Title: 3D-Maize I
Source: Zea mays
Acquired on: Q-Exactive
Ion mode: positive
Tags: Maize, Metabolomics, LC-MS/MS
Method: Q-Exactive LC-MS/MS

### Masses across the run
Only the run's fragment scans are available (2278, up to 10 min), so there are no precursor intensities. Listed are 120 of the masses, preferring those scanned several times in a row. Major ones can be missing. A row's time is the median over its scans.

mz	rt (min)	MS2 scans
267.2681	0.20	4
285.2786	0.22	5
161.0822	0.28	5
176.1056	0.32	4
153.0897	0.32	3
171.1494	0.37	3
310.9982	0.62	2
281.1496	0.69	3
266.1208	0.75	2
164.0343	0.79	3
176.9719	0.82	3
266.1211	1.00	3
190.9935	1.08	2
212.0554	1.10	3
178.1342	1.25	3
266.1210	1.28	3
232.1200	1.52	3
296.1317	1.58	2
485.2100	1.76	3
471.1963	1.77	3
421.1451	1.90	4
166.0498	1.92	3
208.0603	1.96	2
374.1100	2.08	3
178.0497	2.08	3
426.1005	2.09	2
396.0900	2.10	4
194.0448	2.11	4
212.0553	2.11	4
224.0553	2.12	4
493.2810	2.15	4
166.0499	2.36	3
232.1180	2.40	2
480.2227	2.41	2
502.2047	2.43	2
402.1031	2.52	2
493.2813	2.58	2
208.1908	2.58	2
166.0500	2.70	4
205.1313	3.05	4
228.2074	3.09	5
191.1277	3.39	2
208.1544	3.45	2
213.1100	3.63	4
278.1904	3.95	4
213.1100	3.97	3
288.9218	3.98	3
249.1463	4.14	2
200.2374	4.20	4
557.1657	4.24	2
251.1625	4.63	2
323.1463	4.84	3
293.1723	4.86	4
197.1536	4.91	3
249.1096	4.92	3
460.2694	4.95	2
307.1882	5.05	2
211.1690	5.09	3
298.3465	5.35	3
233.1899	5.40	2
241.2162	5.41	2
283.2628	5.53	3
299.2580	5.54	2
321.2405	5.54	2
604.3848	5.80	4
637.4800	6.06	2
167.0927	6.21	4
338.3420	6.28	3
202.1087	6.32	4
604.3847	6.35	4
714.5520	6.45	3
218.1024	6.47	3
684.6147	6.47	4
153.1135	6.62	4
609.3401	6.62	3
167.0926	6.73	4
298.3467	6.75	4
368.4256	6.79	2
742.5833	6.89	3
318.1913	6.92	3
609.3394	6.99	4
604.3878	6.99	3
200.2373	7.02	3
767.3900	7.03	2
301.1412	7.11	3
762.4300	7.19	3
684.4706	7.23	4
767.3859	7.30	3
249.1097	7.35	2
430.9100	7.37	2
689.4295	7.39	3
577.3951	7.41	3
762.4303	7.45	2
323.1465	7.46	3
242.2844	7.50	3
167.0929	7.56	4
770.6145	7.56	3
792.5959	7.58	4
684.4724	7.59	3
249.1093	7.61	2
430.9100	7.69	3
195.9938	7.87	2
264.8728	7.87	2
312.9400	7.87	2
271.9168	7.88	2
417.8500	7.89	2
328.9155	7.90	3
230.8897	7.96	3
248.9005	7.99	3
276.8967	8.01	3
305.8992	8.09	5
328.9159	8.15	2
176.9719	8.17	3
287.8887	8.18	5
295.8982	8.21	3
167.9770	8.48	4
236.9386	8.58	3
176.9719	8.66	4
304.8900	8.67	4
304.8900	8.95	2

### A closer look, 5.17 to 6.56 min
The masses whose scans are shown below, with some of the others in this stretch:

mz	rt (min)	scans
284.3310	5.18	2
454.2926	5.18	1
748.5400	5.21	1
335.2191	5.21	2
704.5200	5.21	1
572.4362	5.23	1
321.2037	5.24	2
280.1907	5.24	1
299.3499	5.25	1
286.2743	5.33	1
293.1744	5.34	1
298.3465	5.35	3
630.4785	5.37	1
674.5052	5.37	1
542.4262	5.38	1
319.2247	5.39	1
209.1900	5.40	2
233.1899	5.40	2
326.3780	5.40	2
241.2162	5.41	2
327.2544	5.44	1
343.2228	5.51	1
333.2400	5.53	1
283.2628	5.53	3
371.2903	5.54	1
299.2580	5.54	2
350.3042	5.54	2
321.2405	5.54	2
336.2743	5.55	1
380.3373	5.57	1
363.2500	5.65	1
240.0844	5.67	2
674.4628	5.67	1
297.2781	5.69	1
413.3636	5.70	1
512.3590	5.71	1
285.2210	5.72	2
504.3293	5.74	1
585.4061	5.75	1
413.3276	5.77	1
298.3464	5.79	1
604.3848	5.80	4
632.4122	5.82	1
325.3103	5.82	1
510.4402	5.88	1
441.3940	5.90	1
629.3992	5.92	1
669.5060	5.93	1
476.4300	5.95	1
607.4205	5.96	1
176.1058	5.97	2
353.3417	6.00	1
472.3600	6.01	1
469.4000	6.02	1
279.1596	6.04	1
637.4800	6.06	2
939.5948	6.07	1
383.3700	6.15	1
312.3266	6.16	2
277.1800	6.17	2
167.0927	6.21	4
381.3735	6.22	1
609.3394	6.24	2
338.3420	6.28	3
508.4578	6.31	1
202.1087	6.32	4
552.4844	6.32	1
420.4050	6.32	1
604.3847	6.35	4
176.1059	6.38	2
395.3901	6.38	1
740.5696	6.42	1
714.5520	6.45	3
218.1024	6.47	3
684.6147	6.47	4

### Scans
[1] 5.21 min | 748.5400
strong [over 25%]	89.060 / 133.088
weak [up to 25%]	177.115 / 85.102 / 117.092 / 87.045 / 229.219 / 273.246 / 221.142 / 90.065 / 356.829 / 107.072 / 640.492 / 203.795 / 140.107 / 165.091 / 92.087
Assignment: Likely formula C36H74O14 ([M+NH4]+, ion C36H78NO14+). This scan alone may not settle the call.
Chance of each structure for C36H74O14 [M+NH4]+: CCCCCCCCCCOCCOCCOCCOCCOCCOCCOCCOCCOCCOCCOCCOCCOCCO (0.35); not listed (0.65)
Annotated peaks: 177.115 = C11H15NO+•; 117.092 = C6H13O2+; 89.060 = C4H9O2+; 87.045 = C4H7O2+; 85.102 = C6H13+

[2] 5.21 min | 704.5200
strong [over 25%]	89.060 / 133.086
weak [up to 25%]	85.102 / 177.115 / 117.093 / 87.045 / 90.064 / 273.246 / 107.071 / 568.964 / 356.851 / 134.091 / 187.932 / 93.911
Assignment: Likely formula C38H71O8P ([M+NH4]+, ion C38H75NO8P+). This scan alone may not settle the call.
Annotated peaks: 85.102 = C6H13+

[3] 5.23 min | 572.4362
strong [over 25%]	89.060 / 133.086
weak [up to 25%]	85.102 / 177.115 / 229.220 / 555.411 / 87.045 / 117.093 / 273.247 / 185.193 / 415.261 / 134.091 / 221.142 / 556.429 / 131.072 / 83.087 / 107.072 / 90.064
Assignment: The ion is C28H62NO10+. Class: Organooxygen compounds.
Annotated peaks: 555.411 = C28H59O10+ loss of NH3; 177.115 = C11H15NO+•; 133.086 = C6H13O3+; 89.060 = C4H9O2+; 87.045 = C4H7O2+; 85.102 = C6H13+

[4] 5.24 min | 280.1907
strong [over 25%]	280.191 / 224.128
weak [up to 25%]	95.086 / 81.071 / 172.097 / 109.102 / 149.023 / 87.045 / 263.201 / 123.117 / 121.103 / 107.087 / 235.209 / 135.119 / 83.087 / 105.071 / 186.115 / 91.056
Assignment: Tentative composition C16H26NO3+. Another ion of the same compound would help confirm this.

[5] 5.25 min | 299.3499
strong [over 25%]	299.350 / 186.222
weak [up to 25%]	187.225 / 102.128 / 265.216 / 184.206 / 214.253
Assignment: The ion is C20H44N+. Class: Organonitrogen compounds. What was isolated is the M+1 isotope of that ion.

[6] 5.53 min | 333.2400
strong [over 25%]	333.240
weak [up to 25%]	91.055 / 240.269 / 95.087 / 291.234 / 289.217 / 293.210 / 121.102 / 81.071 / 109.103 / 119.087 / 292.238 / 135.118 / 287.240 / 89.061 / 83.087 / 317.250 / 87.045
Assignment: The ion is C19H34NaO3+. Another ion of the same compound would help confirm this.
Annotated peaks: 333.240 = precursor; 293.210 = C16H30NaO3+ loss of C3H4; 291.234 = C19H31O2+; 135.118 = C10H15+; 121.102 = C9H13+; 119.087 = C9H11+; 91.055 = C7H7+; 87.045 = C4H7O2+; 81.071 = C6H9+

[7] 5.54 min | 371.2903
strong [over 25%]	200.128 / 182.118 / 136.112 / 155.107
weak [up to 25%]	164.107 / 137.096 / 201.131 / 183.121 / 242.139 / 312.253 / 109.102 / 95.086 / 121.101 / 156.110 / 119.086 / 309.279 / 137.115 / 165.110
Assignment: The ion is C20H39N2O4+. Class: Fatty Acyls.
Annotated peaks: 242.139 = C12H20NO4+; 200.128 = C10H18NO3+; 182.118 = C10H16NO2+; 164.107 = C10H14NO+; 155.107 = C9H15O2+; 137.096 = C9H13O+; 136.112 = C9H14N+; 121.101 = C9H13+; 119.086 = C9H11+; 109.102 = C8H13+; 95.086 = C7H11+

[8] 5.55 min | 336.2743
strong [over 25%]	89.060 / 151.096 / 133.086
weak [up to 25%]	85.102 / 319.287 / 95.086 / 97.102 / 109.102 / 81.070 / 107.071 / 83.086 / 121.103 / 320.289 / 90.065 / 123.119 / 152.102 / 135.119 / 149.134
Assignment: Likely formula C17H34O5 ([M+NH4]+, ion C17H38NO5+).
Annotated peaks: 151.096 = C6H15O4+; 109.102 = C8H13+; 107.071 = C4H11O3+; 97.102 = C7H13+; 95.086 = C7H11+; 85.102 = C6H13+; 83.086 = C6H11+; 81.070 = C6H9+

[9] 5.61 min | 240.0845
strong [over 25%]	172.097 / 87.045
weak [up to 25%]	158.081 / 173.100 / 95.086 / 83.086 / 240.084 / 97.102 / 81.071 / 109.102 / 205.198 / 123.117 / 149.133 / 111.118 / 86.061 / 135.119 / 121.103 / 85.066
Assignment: Tentative composition C9H15NNaO5+. Another ion of the same compound would help confirm this.
Annotated peaks: 240.084 = precursor; 172.097 = C8H14NO3+ loss of CHNaO2; 158.081 = C7H12NO3+ loss of C2H3NaO2; 109.102 = C8H13+; 97.102 = C7H13+; 95.086 = C7H11+; 87.045 = C4H7O2+; 83.086 = C6H11+

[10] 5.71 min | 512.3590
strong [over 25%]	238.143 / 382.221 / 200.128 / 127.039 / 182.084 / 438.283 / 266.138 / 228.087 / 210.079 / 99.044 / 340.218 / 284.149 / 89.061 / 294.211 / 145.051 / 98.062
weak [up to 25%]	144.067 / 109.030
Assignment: Low-mass fragments fit 145.051 C7H5N4+, 99.044 C5H7O2+. No confident formula. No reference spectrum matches.

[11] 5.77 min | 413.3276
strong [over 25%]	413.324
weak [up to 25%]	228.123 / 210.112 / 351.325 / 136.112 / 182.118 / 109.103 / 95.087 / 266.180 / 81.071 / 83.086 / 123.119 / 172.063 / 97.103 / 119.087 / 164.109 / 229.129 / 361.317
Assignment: Low-mass fragments fit 136.112 C9H14N+, 83.086 C6H11+, 81.071 C6H9+. No confident formula. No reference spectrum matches.

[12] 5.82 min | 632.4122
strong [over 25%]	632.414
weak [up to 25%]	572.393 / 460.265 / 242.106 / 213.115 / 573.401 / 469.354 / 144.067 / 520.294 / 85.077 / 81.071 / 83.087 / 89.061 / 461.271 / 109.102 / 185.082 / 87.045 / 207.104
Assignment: Mass differences fit C2H4O2 to 572.393. Low-mass fragments fit 109.102 C8H13+. No confident formula. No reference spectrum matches.

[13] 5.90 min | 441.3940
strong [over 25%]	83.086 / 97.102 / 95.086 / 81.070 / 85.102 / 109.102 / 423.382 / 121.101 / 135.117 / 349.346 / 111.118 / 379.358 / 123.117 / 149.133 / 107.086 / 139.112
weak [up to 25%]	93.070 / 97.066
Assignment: Level 3: related to MG 18:1, with +C6H12 (+84.0939 Da). Likely C27H52O4, observed as [M+H]+. Probably C6H12 more (longer chain); the site is not known. The scaffold is a hypothesis.
Annotated peaks: 149.133 = C11H17+; 139.112 = C9H15O+; 135.117 = C10H15+; 123.117 = C9H15+; 121.101 = C9H13+; 109.102 = C8H13+; 107.086 = C8H11+; 97.102 = C7H13+; 95.086 = C7H11+; 93.070 = C7H9+; 85.102 = C6H13+; 83.086 = C6H11+; 81.070 = C6H9+

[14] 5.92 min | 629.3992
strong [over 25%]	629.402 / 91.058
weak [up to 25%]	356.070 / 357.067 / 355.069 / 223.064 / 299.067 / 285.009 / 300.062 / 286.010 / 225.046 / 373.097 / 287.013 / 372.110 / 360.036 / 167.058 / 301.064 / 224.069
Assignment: Tentative composition C35H58NaO8+. Another ion of the same compound would help confirm this.

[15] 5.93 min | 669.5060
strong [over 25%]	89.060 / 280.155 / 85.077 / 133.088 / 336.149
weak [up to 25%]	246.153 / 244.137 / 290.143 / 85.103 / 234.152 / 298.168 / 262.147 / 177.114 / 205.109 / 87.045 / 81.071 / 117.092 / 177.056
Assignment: Low-mass fragments fit 89.060 C4H9O2+, 85.077 C4H9N2+. No confident formula. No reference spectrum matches.

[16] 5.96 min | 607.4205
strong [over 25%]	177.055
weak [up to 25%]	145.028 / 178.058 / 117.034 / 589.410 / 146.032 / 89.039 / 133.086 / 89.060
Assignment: The ion is C35H59O8+. Class: Cinnamic acids and derivatives.
Annotated peaks: 177.055 = C10H9O3+; 145.028 = C9H5O2+

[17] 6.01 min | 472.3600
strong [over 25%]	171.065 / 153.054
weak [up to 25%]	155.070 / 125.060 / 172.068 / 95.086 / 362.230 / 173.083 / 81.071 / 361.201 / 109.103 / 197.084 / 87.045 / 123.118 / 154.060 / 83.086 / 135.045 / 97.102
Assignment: Low-mass fragments fit 125.060 C7H9O2+, 95.086 C7H11+. No confident formula. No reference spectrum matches.

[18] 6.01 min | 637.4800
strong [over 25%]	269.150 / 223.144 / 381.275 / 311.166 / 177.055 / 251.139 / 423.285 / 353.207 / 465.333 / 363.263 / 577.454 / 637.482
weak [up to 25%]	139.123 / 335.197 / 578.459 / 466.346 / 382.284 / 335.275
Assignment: Low-mass fragments fit 139.123 C8H15N2+. Formula candidates: C36H65N2O7+ 0.10. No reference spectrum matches.

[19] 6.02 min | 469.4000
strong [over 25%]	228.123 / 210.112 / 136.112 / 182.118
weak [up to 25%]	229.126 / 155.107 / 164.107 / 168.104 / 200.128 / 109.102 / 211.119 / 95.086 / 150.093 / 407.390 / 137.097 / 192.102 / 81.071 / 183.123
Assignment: Formula candidates: C27H53N2O4+ 0.77. If right, neutral C27H52N2O4, [M+H]+. Under C27H53N2O4+: assigned ions: 228.123 C11H18NO4+, 210.112 C11H16NO3+, 200.128 C10H18NO3+, 192.102 C11H14NO2+, 182.118 C10H16NO2+, 164.107 C10H14NO+, 155.107 C9H15O2+, 137.097 C9H13O+, 136.112 C9H14N+, 109.102 C8H13+, 95.086 C7H11+. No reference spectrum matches.

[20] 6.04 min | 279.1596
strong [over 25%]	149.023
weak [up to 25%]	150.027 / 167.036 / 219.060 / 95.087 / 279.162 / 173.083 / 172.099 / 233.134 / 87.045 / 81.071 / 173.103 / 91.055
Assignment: [M+H]+ of C16H22O4; a weak lead is Dibutyl phthalate, CCCCOC(=O)c1ccccc1C(=O)OCCCC or something close to it. Class: Benzene and substituted derivatives.
Annotated peaks: 279.162 = precursor; 149.023 = C8H5O3+

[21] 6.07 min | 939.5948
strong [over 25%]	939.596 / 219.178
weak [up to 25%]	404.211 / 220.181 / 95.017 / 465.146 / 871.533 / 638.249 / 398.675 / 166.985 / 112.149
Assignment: Tentative composition C56H84NaO10+. Another ion of the same compound would help confirm this.

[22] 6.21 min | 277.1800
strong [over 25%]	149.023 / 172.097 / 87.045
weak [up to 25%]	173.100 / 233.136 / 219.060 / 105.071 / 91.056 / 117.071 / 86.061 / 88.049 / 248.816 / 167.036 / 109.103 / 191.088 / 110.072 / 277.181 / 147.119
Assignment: The ion is C17H25O3+.
Chance of each structure for C17H24O3 [M+H]+: cyclandelate, CC1CC(OC(=O)C(O)c2ccccc2)CC(C)(C)C1 (0.38); not listed (0.62)
Annotated peaks: 277.181 = precursor; 149.023 = C8H5O3+; 105.071 = C8H9+; 87.045 = C4H7O2+

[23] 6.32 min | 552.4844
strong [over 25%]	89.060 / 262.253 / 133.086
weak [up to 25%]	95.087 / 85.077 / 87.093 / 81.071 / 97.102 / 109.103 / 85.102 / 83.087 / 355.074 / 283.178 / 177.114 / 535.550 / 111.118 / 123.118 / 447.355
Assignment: The ion is C30H66NO7+. Class: Organooxygen compounds.
Annotated peaks: 262.253 = C18H32N+; 123.118 = C9H15+; 111.118 = C8H15+; 109.103 = C8H13+; 97.102 = C7H13+; 85.102 = C6H13+; 83.087 = C6H11+; 81.071 = C6H9+

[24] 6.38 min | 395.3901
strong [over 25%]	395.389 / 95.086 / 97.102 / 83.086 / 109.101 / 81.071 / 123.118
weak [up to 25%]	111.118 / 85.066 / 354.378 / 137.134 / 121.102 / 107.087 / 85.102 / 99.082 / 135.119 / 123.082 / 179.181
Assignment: The ion is C26H51O2+.
Annotated peaks: 395.389 = precursor; 179.181 = C13H23+; 137.134 = C10H17+; 123.118 = C9H15+; 121.102 = C9H13+; 111.118 = C8H15+; 109.101 = C8H13+; 107.087 = C8H11+; 97.102 = C7H13+; 95.086 = C7H11+; 85.102 = C6H13+; 85.066 = C5H9O+; 83.086 = C6H11+; 81.071 = C6H9+

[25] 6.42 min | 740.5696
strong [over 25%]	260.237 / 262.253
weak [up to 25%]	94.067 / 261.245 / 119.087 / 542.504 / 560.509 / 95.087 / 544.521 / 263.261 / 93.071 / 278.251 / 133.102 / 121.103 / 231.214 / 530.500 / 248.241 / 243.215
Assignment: Tentative composition C42H78NO9+.
Annotated peaks: 262.253 = C18H32N+; 261.245 = C18H31N+•; 260.237 = C18H30N+; 133.102 = C10H13+; 95.087 = C7H11+; 93.071 = C7H9+

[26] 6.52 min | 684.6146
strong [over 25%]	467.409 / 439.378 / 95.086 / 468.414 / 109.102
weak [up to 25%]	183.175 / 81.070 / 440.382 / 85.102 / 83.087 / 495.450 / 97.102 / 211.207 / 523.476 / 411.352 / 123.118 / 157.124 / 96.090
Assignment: Level 3: TG 38:0 | C41H78O6 | [M+NH4]+.
Annotated peaks: 523.476 = C33H63O4+; 467.409 = C29H55O4+; 439.378 = C27H51O4+; 211.207 = C14H27O+; 183.175 = C12H23O+; 123.118 = C9H15+; 109.102 = C8H13+; 97.102 = C7H13+; 95.086 = C7H11+; 85.102 = C6H13+; 83.087 = C6H11+; 81.070 = C6H9+

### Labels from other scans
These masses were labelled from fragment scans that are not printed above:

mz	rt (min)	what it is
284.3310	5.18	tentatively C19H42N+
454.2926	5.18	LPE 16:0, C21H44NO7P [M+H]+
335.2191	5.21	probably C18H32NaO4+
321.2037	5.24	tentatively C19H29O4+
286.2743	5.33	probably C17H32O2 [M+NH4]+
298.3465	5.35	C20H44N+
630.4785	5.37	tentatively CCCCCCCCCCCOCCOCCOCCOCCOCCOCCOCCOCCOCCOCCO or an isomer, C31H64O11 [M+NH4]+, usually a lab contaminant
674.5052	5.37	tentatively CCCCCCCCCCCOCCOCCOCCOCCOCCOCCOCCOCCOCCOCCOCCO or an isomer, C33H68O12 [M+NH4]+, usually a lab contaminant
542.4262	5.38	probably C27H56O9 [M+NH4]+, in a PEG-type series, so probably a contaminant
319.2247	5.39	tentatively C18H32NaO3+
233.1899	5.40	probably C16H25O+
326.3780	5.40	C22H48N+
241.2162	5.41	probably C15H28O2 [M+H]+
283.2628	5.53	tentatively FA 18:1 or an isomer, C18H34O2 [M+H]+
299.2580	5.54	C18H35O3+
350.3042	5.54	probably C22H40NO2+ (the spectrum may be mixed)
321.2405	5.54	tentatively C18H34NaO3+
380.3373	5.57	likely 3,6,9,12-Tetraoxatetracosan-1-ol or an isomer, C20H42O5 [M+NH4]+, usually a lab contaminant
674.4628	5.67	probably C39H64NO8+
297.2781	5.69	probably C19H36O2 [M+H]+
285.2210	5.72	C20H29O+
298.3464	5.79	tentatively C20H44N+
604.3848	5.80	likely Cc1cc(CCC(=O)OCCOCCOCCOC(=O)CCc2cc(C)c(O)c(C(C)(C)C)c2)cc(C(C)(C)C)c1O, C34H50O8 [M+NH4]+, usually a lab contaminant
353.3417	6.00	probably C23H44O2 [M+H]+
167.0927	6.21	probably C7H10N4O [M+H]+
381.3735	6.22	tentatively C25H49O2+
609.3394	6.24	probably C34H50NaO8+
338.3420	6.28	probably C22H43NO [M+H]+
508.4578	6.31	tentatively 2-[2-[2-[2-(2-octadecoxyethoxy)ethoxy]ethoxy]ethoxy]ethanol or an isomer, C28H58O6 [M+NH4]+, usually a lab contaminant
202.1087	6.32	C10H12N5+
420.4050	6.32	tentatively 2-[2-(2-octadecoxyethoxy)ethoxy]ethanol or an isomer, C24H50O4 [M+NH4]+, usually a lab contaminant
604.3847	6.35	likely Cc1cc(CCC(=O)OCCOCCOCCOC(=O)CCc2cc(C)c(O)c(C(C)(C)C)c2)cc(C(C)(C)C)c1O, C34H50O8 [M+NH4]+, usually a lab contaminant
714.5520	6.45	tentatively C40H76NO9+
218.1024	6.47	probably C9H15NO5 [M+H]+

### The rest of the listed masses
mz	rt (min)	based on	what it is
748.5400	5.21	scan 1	probably C36H74O14 [M+NH4]+
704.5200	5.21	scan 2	probably C38H71O8P [M+NH4]+
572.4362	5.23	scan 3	C28H62NO10+, in a PEG-type series, so probably a contaminant
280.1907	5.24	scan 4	tentatively C16H26NO3+
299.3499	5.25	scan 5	perhaps an isotope peak of C20H44N+
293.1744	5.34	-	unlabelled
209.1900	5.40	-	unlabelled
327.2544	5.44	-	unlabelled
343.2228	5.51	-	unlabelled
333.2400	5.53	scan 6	probably C19H34NaO3+
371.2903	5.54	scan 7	C20H39N2O4+
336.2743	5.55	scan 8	probably C17H34O5 [M+NH4]+
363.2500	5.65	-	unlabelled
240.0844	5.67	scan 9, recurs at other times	tentatively C9H15NNaO5+ (perhaps background, or a peak's tail)
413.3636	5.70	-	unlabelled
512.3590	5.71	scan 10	unlabelled
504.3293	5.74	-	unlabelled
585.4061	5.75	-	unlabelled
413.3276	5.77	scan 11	unlabelled
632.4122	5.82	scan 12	unlabelled
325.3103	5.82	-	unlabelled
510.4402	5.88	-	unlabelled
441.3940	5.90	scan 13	probably C27H52O4 [M+H]+
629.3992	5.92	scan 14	tentatively C35H58NaO8+
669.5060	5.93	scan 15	unlabelled
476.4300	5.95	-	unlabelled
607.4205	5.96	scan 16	C35H59O8+
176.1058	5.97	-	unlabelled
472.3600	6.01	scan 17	unlabelled
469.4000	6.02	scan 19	unlabelled
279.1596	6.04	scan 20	tentatively Dibutyl phthalate or an isomer, C16H22O4 [M+H]+, usually a lab contaminant
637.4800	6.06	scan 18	unlabelled
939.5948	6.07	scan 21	tentatively C56H84NaO10+
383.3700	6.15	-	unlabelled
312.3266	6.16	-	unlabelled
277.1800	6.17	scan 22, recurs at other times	C17H25O3+ (perhaps background, or a peak's tail)
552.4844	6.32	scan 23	C30H66NO7+
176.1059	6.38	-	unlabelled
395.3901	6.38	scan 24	C26H51O2+
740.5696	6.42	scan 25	tentatively C42H78NO9+
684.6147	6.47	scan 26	TG 38:0, C41H78O6 [M+NH4]+